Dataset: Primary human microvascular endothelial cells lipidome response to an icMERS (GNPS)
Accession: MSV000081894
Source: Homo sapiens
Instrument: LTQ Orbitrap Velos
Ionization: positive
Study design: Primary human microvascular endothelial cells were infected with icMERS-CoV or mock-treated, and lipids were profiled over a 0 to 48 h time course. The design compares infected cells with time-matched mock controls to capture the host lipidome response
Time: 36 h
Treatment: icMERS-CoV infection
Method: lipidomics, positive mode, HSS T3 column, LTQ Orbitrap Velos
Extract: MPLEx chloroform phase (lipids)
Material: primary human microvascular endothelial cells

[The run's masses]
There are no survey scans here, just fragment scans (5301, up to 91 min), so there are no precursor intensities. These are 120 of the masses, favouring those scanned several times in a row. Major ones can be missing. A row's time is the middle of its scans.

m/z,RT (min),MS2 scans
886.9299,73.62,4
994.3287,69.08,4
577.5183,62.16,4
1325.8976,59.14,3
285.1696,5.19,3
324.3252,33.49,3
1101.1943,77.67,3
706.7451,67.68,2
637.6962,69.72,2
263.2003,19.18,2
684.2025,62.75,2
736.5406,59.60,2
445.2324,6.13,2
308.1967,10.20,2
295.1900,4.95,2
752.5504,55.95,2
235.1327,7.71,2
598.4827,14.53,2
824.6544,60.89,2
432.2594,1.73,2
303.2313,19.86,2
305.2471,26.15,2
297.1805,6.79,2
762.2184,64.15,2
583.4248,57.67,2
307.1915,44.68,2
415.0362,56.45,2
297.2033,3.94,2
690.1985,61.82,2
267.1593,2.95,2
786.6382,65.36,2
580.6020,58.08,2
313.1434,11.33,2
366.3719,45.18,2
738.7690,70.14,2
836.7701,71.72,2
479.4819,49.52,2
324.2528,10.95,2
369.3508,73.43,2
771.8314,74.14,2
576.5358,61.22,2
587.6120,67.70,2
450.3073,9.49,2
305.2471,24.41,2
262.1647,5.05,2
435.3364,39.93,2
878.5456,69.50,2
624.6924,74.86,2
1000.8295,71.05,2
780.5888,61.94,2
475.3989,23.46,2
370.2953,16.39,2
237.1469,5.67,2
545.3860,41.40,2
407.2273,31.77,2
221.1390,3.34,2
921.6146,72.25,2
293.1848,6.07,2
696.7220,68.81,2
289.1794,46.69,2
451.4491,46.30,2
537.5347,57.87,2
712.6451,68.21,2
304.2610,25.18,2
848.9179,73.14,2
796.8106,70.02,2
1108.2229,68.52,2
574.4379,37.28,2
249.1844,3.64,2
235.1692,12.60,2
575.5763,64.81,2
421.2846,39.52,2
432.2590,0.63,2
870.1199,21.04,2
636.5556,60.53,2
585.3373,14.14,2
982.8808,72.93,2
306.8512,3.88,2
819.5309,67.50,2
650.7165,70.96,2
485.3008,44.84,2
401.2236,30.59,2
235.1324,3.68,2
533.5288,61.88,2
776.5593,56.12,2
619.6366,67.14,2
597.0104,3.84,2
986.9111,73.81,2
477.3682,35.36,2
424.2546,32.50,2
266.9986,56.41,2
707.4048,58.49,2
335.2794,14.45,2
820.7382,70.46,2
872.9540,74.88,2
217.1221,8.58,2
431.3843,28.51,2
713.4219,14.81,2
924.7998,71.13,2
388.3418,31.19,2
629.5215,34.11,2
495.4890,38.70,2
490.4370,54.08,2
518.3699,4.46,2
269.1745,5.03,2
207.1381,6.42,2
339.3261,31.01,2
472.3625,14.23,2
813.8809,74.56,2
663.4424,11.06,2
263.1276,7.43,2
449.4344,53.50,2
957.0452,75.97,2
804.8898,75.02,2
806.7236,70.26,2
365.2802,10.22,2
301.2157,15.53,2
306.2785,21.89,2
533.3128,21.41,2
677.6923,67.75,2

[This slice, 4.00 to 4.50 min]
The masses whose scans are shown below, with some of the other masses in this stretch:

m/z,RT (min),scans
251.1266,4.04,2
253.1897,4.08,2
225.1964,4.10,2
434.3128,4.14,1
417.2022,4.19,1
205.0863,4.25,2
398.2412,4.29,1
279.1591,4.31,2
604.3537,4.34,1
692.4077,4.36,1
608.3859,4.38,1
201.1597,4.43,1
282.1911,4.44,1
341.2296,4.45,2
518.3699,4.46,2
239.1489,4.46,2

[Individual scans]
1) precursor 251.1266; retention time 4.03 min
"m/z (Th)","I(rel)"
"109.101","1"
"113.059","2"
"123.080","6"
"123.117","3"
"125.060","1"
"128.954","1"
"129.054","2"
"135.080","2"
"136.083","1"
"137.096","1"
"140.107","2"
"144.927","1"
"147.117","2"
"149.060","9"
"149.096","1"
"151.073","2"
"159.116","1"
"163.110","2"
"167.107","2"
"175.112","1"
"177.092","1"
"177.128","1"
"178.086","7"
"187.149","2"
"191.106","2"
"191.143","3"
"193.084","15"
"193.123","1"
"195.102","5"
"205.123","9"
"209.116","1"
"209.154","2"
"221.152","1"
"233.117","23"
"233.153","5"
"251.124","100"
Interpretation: Mass differences fit H2O to 233.117, CH2O2 to 205.123. Fragments with one fitting formula: 167.107 C10H15O2+, 149.096 C10H13O+, 147.117 C11H15+, 137.096 C9H13O+, 135.080 C9H11O+, 123.117 C9H15+, 123.080 C8H11O+. Formula: undetermined. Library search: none.

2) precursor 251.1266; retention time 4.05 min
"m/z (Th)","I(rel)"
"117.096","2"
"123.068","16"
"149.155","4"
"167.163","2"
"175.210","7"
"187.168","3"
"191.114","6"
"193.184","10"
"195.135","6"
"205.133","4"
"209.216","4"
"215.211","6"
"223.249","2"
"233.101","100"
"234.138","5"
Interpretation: Ion formula C14H19O4+; adduct and structure open. A better scan would help confirm this. Some main peaks are unassigned, so the spectrum may be mixed.

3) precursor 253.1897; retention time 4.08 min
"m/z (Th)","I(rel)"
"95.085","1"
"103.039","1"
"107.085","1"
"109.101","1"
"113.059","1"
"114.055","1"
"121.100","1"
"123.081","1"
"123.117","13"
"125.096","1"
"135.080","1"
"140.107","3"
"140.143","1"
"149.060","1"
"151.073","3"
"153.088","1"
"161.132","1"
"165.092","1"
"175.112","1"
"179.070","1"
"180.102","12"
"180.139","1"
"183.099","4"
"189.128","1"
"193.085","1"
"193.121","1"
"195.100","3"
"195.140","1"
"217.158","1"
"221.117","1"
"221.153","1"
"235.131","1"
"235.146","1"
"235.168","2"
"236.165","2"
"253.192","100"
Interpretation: Tentative composition C14H25N2O2+. This spectrum alone may not be enough to confirm it.
Annotated peaks:
- 253.192 precursor
- 236.165 C14H22NO2+ (loss of NH3)
- 189.128 C13H17O+
- 180.102 C10H14NO2+ (loss of C4H11N)
- 175.112 C12H15O+
- 161.132 C12H17+ (loss of C2H8N2O2)
- 140.143 C9H18N+
- 140.107 C8H14NO+
- 135.080 C9H11O+
- 125.096 C8H13O+
- 123.117 C9H15+
- 123.081 C8H11O+
- 114.055 C5H8NO2+
- 113.059 C6H9O2+
- 109.101 C8H13+
- 95.085 C7H11+

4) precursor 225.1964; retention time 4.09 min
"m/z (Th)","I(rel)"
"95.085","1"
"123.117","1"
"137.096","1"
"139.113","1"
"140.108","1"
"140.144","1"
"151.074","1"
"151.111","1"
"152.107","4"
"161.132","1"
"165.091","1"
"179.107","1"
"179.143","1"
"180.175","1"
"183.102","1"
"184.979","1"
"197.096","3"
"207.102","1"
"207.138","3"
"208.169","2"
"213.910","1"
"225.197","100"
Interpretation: [M+H]+ of C13H24N2O; best candidate, uncertain: C=C(C)C(=O)NC1CC(C)(C)NC(C)(C)C1.
Chance of each structure for C13H24N2O [M+H]+:
- C=C(C)C(=O)NC1CC(C)(C)NC(C)(C)C1 (70%)
- other (30%)
Annotated peaks:
- 225.197 precursor
- 208.169 C13H22NO+ (loss of NH3)
- 180.175 C12H22N+ (loss of CH3NO)
- 179.143 C12H19O+ (loss of CH6N2)
- 161.132 C12H17+
- 152.107 C9H14NO+ (loss of C4H11N)
- 151.111 C10H15O+ (loss of C3H10N2)
- 140.144 C9H18N+ (loss of C4H7NO)
- 140.108 C8H14NO+ (loss of C5H11N)
- 139.113 C9H15O+ (loss of C4H10N2)
- 137.096 C9H13O+ (loss of C4H12N2)
- 123.117 C9H15+
- 95.085 C7H11+

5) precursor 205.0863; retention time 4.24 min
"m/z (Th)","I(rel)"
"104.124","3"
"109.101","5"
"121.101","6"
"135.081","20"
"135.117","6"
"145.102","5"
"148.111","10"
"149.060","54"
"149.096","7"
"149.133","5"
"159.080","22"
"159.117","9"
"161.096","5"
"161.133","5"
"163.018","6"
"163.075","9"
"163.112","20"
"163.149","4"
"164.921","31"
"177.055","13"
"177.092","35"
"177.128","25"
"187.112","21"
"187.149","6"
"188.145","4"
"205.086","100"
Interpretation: Tentative composition C12H13O3+.
Annotated peaks:
- 205.086 precursor
- 177.092 C11H13O2+ (loss of CO)
- 177.055 C10H9O3+ (loss of C2H4)
- 163.075 C10H11O2+ (loss of C2H2O)
- 161.096 C11H13O+ (loss of CO2)
- 159.080 C11H11O+ (loss of CH2O2)
- 149.096 C10H13O+ (loss of C2O2)
- 149.060 C9H9O2+ (loss of C3H4O)
- 135.081 C9H11O+ (loss of C3H2O2)
- 121.101 C9H13+ (loss of C3O3)

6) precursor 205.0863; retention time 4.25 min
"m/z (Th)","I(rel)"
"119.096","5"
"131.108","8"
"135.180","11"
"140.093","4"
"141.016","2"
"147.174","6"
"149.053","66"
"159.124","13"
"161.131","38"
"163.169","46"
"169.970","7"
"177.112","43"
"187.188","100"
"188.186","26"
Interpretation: Tentative composition C12H13O3+. A better scan would help confirm this. Some main peaks are unassigned, so the spectrum may be mixed.

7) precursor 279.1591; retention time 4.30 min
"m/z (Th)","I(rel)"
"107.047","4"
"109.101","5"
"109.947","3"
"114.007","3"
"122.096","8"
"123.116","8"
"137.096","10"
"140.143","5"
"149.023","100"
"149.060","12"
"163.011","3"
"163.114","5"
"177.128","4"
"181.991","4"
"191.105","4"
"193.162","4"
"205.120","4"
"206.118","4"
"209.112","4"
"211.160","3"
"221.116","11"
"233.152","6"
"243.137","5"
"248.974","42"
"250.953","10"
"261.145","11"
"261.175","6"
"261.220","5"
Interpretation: Tentative composition C16H23O4+.
Annotated peaks:
- 149.060 C9H9O2+
- 149.023 C8H5O3+
- 137.096 C9H13O+
- 123.116 C9H15+
- 109.101 C8H13+

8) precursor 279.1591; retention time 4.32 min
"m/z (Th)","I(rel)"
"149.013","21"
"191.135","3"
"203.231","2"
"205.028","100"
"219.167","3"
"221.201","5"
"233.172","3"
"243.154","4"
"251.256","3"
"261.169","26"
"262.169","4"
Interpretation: Ion formula C16H23O4+; adduct and structure open. A better scan would help confirm this. Some main peaks are unassigned, so the spectrum may be mixed.

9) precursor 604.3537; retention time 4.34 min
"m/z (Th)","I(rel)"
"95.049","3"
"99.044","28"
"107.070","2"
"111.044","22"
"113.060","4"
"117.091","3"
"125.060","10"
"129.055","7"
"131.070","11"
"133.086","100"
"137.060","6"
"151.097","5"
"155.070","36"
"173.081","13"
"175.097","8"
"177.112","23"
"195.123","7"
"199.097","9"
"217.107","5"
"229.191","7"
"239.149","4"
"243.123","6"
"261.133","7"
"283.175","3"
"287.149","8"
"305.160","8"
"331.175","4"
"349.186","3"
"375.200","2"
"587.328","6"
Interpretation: C26H54NO14+; most likely C26H50O14 as [M+NH4]+. No structure assigned.
Annotated peaks:
- 587.328 C26H51O14+ (loss of NH3)
- 331.175 C16H27O7+
- 305.160 C14H25O7+
- 287.149 C14H23O6+
- 261.133 C12H21O6+
- 243.123 C12H19O5+
- 239.149 C10H23O6+
- 217.107 C10H17O5+
- 199.097 C10H15O4+
- 195.123 C8H19O5+
- 177.112 C8H17O4+
- 175.097 C8H15O4+
- 173.081 C8H13O4+
- 155.070 C8H11O3+
- 151.097 C6H15O4+
- 137.060 C8H9O2+
- 133.086 C6H13O3+
- 131.070 C6H11O3+
- 129.055 C6H9O3+
- 125.060 C7H9O2+
- 111.044 C6H7O2+
- 99.044 C5H7O2+

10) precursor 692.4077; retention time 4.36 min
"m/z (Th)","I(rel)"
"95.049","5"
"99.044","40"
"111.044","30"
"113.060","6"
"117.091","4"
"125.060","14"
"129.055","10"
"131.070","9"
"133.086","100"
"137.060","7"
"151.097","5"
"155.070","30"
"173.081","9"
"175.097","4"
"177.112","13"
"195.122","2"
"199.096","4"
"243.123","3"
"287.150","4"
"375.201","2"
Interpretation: Tentative composition C30H62NO16+.
Annotated peaks:
- 199.096 C10H15O4+
- 177.112 C8H17O4+
- 173.081 C8H13O4+
- 155.070 C8H11O3+
- 151.097 C6H15O4+
- 137.060 C8H9O2+
- 133.086 C6H13O3+
- 131.070 C6H11O3+
- 129.055 C6H9O3+
- 125.060 C7H9O2+
- 117.091 C6H13O2+
- 113.060 C6H9O2+
- 111.044 C6H7O2+
- 99.044 C5H7O2+
- 95.049 C6H7O+

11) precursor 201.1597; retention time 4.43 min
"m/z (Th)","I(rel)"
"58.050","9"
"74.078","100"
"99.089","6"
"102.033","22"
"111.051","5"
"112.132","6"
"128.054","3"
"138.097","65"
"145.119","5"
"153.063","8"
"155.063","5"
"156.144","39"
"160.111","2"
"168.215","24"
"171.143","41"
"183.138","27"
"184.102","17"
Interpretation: Tentative composition C10H21N2O2+. A better scan would help confirm this. Some main peaks are unassigned, so the spectrum may be mixed.

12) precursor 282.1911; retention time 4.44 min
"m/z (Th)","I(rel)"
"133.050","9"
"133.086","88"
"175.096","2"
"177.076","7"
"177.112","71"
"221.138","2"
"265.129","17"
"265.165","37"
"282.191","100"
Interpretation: Ion formula C12H28NO6+; adduct and structure open. Class: Organooxygen compounds.
Annotated peaks:
- 282.191 precursor
- 265.165 C12H25O6+ (loss of NH3)
- 177.112 C8H17O4+
- 133.086 C6H13O3+
- 133.050 C5H9O4+

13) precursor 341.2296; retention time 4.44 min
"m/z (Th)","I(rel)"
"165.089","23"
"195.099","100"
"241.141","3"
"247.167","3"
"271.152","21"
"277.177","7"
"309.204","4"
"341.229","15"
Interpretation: Formula candidates: C17H34NaO5+, score 0.21. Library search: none.

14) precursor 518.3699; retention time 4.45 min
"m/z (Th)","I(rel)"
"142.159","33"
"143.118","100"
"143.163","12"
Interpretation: Fragments with one fitting formula: 143.118 C7H15N2O+, 142.159 C9H20N+. Formula candidates: C28H48N5O4+, score 0.09. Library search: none.

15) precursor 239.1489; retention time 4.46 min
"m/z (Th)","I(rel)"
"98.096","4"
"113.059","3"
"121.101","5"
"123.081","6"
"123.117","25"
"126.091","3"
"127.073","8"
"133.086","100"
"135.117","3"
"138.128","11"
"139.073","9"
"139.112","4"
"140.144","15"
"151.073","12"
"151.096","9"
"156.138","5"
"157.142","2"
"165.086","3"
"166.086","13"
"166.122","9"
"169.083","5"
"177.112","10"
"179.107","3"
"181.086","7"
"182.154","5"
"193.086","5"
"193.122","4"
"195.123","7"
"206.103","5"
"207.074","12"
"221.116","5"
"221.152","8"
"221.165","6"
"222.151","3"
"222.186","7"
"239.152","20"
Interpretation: Likely pentaethylene glycol, OCCOCCOCCOCCOCCO (C10H22O6, [M+H]+). Class: Organooxygen compounds.
Chance of each structure for C10H22O6 [M+H]+:
- pentaethylene glycol, OCCOCCOCCOCCOCCO (73%)
- other (27%)
Annotated peaks:
- 195.123 C8H19O5+ (loss of C2H4O)
- 177.112 C8H17O4+ from *CCOCCOCCOCCO
- 151.096 C6H15O4+ from *OCCOCCOCCO
- 139.112 C9H15O+
- 133.086 C6H13O3+ from *CCOCCOCCO
- 123.117 C9H15+
- 123.081 C8H11O+
- 121.101 C9H13+

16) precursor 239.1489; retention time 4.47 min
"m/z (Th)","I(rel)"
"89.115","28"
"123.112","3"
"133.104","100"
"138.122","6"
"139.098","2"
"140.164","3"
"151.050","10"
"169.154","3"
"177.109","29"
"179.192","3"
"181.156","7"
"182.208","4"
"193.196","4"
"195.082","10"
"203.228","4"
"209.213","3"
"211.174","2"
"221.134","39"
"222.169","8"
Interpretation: Tentative composition C10H23O6+. A better scan would help confirm this. Some main peaks are unassigned, so the spectrum may be mixed.

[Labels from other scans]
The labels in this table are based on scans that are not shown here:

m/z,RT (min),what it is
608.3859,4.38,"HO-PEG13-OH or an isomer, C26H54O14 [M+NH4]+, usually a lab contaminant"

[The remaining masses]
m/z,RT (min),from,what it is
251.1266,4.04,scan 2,probably C14H19O4+ (the spectrum may be mixed)
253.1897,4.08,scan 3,tentatively C14H25N2O2+
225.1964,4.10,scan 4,"tentatively C=C(C)C(=O)NC1CC(C)(C)NC(C)(C)C1, C13H24N2O [M+H]+"
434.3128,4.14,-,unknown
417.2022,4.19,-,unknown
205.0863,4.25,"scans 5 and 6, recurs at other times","tentatively C12H13O3+ (perhaps background, or a peak's tail)"
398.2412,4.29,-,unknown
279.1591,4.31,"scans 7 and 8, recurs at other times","tentatively C16H23O4+ (perhaps background, or a peak's tail)"
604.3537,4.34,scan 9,probably C26H50O14 [M+NH4]+
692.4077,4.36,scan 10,tentatively C30H62NO16+
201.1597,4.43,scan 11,tentatively C10H21N2O2+ (the spectrum may be mixed)
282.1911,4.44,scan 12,C12H28NO6+
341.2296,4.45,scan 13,unknown
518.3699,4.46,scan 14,unknown
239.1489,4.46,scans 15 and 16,"likely pentaethylene glycol, C10H22O6 [M+H]+, usually a lab contaminant"